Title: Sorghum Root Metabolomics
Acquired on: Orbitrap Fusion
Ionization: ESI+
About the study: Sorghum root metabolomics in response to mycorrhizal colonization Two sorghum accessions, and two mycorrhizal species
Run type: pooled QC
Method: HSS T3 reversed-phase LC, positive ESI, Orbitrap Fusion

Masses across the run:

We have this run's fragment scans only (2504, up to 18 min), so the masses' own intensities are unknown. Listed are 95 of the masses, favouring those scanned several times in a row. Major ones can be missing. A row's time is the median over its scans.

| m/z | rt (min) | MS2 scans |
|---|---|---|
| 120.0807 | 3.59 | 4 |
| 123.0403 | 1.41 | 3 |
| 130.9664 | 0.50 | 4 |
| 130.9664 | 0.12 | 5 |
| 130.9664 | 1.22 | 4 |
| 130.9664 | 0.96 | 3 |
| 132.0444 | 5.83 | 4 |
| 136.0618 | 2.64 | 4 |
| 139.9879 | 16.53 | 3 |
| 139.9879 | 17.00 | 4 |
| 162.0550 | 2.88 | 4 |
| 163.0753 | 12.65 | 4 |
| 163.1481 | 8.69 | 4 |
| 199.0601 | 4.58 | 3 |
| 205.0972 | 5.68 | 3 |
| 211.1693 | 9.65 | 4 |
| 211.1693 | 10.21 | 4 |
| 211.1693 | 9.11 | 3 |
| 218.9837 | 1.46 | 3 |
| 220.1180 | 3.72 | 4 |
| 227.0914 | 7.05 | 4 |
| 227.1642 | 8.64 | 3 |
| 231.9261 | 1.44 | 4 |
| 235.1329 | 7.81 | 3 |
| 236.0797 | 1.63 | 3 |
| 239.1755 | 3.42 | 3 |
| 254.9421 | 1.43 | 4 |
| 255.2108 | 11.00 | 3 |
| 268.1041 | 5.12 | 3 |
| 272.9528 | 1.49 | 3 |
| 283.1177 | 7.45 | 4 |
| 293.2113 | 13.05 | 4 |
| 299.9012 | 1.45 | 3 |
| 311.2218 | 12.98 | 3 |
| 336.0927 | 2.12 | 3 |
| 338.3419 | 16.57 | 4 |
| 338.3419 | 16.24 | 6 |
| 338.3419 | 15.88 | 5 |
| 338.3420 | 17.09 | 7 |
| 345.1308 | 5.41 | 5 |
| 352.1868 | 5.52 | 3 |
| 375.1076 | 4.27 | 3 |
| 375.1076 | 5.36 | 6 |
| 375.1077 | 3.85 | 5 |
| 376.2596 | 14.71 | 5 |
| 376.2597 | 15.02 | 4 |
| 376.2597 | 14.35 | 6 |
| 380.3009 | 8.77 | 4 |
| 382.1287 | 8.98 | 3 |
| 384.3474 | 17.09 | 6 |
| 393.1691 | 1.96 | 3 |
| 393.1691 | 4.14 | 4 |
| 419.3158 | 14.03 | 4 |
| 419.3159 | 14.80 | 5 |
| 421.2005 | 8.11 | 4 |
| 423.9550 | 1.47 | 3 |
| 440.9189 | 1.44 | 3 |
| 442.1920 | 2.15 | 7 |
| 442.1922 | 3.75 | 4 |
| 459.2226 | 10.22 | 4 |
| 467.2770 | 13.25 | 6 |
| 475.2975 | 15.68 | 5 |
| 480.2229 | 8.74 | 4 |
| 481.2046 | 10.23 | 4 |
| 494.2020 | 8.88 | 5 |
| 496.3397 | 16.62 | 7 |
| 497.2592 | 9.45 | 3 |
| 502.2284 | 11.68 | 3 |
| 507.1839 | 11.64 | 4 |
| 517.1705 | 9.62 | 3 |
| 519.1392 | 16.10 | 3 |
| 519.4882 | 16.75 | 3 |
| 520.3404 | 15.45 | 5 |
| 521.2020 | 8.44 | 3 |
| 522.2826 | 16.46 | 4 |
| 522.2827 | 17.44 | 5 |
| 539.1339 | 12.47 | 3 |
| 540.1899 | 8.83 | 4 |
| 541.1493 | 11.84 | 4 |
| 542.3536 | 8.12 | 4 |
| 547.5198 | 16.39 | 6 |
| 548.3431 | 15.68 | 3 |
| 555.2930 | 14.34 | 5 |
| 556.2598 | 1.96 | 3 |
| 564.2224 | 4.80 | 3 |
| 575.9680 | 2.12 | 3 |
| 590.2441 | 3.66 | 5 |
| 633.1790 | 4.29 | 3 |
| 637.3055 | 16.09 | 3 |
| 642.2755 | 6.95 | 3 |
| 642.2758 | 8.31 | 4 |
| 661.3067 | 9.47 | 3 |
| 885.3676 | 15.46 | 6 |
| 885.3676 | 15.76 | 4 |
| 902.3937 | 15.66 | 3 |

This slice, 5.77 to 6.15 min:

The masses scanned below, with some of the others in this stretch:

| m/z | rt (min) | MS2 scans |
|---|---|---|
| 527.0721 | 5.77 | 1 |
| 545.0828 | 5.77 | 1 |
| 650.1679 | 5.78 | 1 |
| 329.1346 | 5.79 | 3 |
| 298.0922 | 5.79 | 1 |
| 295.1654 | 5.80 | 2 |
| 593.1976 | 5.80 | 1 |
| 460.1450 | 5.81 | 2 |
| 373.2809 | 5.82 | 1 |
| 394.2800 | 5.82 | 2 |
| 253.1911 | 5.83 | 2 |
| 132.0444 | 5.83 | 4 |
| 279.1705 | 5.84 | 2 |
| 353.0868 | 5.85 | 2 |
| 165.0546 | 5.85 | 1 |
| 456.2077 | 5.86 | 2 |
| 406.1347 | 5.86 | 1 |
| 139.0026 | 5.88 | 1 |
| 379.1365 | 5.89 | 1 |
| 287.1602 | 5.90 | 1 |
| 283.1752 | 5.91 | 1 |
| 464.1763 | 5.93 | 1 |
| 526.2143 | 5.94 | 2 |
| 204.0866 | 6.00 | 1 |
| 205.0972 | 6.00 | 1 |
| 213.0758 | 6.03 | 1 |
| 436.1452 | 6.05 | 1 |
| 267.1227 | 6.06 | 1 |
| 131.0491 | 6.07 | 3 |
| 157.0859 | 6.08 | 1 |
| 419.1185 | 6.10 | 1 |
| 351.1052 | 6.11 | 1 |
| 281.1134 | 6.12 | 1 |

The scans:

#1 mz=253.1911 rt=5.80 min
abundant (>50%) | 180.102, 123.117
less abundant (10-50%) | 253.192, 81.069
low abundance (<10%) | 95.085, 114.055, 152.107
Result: Ion C14H25N2O2+, likely [M+H]+ of C14H24N2O2; structure open. (p = 0.93).
Ranked candidates for C14H24N2O2 [M+H]+:
  CC1CC(=O)N(C2CC(C)(C)NC(C)(C)C2)C1=O (0.34)
  1-(2,2,6,6-tetramethylpiperidin-4-yl)piperidine-2,6-dione, CC1(C)CC(N2C(=O)CCCC2=O)CC(C)(C)N1 (0.15)
  not listed (0.51)
Peak assignments:
  81.069 C6H9+
  95.085 C7H11+
  114.055 C5H8NO2+
  123.117 C9H15+
  180.102 C10H14NO2+
  253.192 precursor

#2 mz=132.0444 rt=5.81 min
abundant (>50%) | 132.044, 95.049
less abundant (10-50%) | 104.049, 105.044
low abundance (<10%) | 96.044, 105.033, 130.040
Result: Ion C8H6NO+, likely [M+H]+ of C8H5NO; structure open.

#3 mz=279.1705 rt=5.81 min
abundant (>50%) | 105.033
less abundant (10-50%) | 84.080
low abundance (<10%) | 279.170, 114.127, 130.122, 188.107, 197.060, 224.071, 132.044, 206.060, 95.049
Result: Ion formula C15H23N2O3+; adduct and structure open. (p = 0.99).
Ranked candidates for C15H22N2O3 [M+H]+:
  ethyl (2S)-6-amino-2-benzamidohexanoate, CCOC(=O)C(CCCCN)NC(=O)c1ccccc1 (0.07)
  CN(C)CCCCC(NC(=O)c1ccccc1)C(=O)O (in silico) (0.06)
  not listed (0.87)
Peak assignments:
  84.080 C5H10N+
  105.033 C7H5O+
  114.127 C7H16N+
  130.122 C7H16NO+
  132.044 C8H6NO+
  188.107 C12H14NO+
  279.170 precursor

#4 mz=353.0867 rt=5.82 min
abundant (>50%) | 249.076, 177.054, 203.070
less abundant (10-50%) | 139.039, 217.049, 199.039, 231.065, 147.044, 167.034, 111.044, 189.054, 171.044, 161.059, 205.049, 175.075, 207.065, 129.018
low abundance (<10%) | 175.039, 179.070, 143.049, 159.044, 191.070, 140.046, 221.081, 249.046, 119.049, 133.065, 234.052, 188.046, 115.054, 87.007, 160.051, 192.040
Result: Ion C16H17O9+, likely [M+H]+ of C16H16O9; structure open. (p = 0.87).
Peak assignments:
  111.044 C6H7O2+
  119.049 C8H7O+
  129.018 C5H5O4+
  133.065 C9H9O+
  139.039 C7H7O3+
  143.049 C10H7O+
  147.044 C9H7O2+
  159.044 C10H7O2+
  161.059 C10H9O2+
  167.034 C8H7O4+
  171.044 C11H7O2+
  175.039 C10H7O3+
  175.075 C11H11O2+
  177.054 C10H9O3+
  179.070 C10H11O3+
  189.054 C11H9O3+
  191.070 C11H11O3+
  199.039 C12H7O3+
  203.070 C12H11O3+
  205.049 C11H9O4+
  207.065 C11H11O4+
  217.049 C12H9O4+
  221.081 C12H13O4+
  231.065 C13H11O4+
  249.076 C13H13O5+

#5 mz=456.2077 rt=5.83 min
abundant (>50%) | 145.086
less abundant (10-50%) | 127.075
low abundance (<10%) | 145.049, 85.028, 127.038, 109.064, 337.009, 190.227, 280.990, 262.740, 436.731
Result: Ion C18H34NO12+, likely [M+NH4]+ of C18H30O12; structure open. (p = 0.99).
Peak assignments:
  85.028 C4H5O2+
  109.064 C7H9O+
  127.038 C6H7O3+
  127.075 C7H11O2+
  145.049 C6H9O4+
  145.086 C7H13O3+

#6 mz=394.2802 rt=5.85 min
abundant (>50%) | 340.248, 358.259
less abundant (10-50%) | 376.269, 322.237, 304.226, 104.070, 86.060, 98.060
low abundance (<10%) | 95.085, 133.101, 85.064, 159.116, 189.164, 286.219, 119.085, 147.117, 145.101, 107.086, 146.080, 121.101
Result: Ion C19H40NO7+, likely [M+H]+ of C19H39NO7; structure open.

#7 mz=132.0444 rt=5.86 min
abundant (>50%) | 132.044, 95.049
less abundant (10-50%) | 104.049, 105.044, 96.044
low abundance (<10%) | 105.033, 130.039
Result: Ion C8H6NO+, likely [M+H]+ of C8H5NO; structure open.

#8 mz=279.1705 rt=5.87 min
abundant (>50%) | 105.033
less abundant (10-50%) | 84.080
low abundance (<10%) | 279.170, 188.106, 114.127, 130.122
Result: Ion formula C15H23N2O3+; adduct and structure open. (p = 0.99).
Ranked candidates for C15H22N2O3 [M+H]+:
  ethyl (2S)-6-amino-2-benzamidohexanoate, CCOC(=O)C(CCCCN)NC(=O)c1ccccc1 (0.07)
  CN(C)CCCCC(NC(=O)c1ccccc1)C(=O)O (in silico) (0.06)
  not listed (0.87)
Peak assignments:
  84.080 C5H10N+
  105.033 C7H5O+
  114.127 C7H16N+
  130.122 C7H16NO+
  188.106 C12H14NO+
  279.170 precursor

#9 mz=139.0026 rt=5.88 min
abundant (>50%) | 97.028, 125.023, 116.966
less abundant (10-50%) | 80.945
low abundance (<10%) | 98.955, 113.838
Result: Likely inorganic or metal-containing ion. (p = 0.80)

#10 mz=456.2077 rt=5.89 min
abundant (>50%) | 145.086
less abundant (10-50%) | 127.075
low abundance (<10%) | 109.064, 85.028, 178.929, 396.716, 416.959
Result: Ion C18H34NO12+, likely [M+NH4]+ of C18H30O12; structure open. (p = 0.99).
Peak assignments:
  85.028 C4H5O2+
  109.064 C7H9O+
  127.075 C7H11O2+
  145.086 C7H13O3+

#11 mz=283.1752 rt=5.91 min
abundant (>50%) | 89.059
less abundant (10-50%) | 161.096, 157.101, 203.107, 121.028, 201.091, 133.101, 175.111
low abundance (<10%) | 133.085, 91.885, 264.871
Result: [M+H]+ of C12H26O7; best candidate, uncertain: Hexaethylene glycol, OCCOCCOCCOCCOCCOCCO. (p = 0.61). Class: Organooxygen compounds.
Ranked candidates for C12H26O7 [M+H]+:
  Hexaethylene glycol, OCCOCCOCCOCCOCCOCCO (0.61)
  not listed (0.39)
Peak assignments:
  89.059 C4H9O2+
  121.028 C7H5O2+
  133.085 C6H13O3+
  133.101 C10H13+

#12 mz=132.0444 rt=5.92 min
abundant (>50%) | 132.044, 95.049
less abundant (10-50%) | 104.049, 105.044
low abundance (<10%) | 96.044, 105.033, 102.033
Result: Ion C8H6NO+, likely [M+H]+ of C8H5NO; structure open.

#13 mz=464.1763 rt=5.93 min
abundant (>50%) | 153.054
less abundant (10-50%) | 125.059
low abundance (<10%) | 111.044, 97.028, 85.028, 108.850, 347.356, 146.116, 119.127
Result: Ion C19H30NO12+, likely [M+NH4]+ of C19H26O12; structure open. (p = 0.98). Class: Organooxygen compounds.
Ranked candidates for C19H26O12 [M+NH4]+:
  COc1cc(C=O)ccc1OC1OC(COC2OCC(O)C(O)C2O)C(O)C(O)C1O (in silico) (0.15)
  Bretschneideroside a, COc1cc(C=O)ccc1OC1OC(COC2OCC(O)(CO)C2O)C(O)C(O)C1O (0.06)
  not listed (0.79)
Peak assignments:
  97.028 C5H5O2+
  111.044 C6H7O2+
  125.059 C7H9O2+
  153.054 C8H9O3+

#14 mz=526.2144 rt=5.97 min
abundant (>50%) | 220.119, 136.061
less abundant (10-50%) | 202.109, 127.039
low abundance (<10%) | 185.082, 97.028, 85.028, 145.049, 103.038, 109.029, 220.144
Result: Ion formula probably C22H32N5O10+. (p = 0.76).
Peak assignments:
  85.028 C4H5O2+
  97.028 C5H5O2+
  127.039 C6H7O3+
  136.061 C5H6N5+
  145.049 C6H9O4+
  185.082 C10H9N4+
  202.109 C10H12N5+
  220.119 C10H14N5O+

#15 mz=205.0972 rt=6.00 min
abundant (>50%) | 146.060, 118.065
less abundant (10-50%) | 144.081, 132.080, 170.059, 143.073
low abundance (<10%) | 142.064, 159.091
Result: Ion C11H13N2O2+, likely [M+H]+ of C11H12N2O2; structure open. (p = 0.92). Class: Indoles and derivatives.
Peak assignments:
  118.065 C8H8N+
  132.080 C9H10N+
  142.064 C10H8N+
  143.073 C10H9N+•
  144.081 C10H10N+
  146.060 C9H8NO+
  159.091 C10H11N2+
  170.059 C11H8NO+

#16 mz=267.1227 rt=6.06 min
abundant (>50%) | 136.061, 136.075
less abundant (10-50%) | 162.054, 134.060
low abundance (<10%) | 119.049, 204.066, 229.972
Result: Low-mass fragments fit 136.075 C8H10NO+. Commonly read as 136.075 (tyrosine immonium), though other structures fit. No confident formula. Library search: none.

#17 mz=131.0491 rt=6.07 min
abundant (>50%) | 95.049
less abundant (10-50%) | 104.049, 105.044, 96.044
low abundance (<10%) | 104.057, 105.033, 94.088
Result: Ion formula C9H7O+; adduct and structure open. Another ion of the same compound would help confirm this.

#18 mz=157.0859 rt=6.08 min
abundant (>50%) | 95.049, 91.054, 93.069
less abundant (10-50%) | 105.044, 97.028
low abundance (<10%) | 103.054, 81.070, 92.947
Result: Ion formula C8H13O3+; adduct and structure open. (p = 1.00).
Peak assignments:
  81.070 C6H9+
  91.054 C7H7+
  93.069 C7H9+
  95.049 C6H7O+
  97.028 C5H5O2+
  103.054 C8H7+

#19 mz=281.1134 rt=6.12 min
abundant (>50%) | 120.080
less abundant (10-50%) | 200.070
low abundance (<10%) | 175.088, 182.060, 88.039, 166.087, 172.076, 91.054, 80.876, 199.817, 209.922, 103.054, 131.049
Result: [M+H]+ of Asp-Phe (C13H16N2O5); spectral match. NC(CC(=O)O)C(O)=NC(Cc1ccccc1)C(=O)O Isomers are not excluded. Class: Carboxylic acids and derivatives.
Peak assignments:
  88.039 C3H6NO2+
  91.054 C7H7+ benzyl/tropylium
  103.054 C8H7+
  120.080 C8H10N+ phenylalanine immonium
  131.049 C9H7O+
  166.087 C9H12NO2+
  172.076 C11H10NO+
  182.060 C12H8NO+
  200.070 C12H10NO2+

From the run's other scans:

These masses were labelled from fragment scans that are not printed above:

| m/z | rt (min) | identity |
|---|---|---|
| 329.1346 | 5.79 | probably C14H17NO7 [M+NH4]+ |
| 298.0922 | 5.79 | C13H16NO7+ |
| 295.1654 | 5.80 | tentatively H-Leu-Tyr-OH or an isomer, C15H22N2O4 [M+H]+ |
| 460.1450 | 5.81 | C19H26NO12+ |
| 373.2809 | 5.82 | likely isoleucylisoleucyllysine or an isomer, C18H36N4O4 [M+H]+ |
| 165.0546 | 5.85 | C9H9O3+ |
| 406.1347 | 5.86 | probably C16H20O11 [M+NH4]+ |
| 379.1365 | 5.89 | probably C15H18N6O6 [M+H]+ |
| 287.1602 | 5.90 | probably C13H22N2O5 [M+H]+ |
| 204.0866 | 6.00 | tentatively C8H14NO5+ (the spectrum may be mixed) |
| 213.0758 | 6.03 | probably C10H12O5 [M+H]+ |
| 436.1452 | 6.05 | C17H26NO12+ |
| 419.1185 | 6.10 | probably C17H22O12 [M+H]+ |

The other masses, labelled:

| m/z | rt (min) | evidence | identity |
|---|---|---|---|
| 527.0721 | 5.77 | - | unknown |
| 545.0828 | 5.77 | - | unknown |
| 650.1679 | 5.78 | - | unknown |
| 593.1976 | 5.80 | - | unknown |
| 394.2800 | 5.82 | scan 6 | probably C19H39NO7 [M+H]+ |
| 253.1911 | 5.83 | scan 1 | probably C14H24N2O2 [M+H]+ |
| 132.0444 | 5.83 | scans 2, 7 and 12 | probably C8H5NO [M+H]+ |
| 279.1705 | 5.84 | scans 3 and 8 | C15H23N2O3+ |
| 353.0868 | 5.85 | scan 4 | probably C16H16O9 [M+H]+ |
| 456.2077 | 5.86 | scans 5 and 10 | probably C18H30O12 [M+NH4]+ |
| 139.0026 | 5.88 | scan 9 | probably an inorganic or metal-containing ion |
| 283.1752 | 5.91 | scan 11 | tentatively Hexaethylene glycol, C12H26O7 [M+H]+, usually a lab contaminant |
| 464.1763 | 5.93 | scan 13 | probably C19H26O12 [M+NH4]+ |
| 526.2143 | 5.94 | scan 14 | tentatively C22H32N5O10+ |
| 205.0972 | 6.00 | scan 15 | probably C11H12N2O2 [M+H]+ |
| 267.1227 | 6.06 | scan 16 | unknown |
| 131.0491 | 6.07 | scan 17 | probably C9H7O+ |
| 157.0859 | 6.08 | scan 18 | C8H13O3+ |
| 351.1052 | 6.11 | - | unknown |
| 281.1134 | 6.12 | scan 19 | putatively Asp-Phe, C13H16N2O5 [M+H]+ |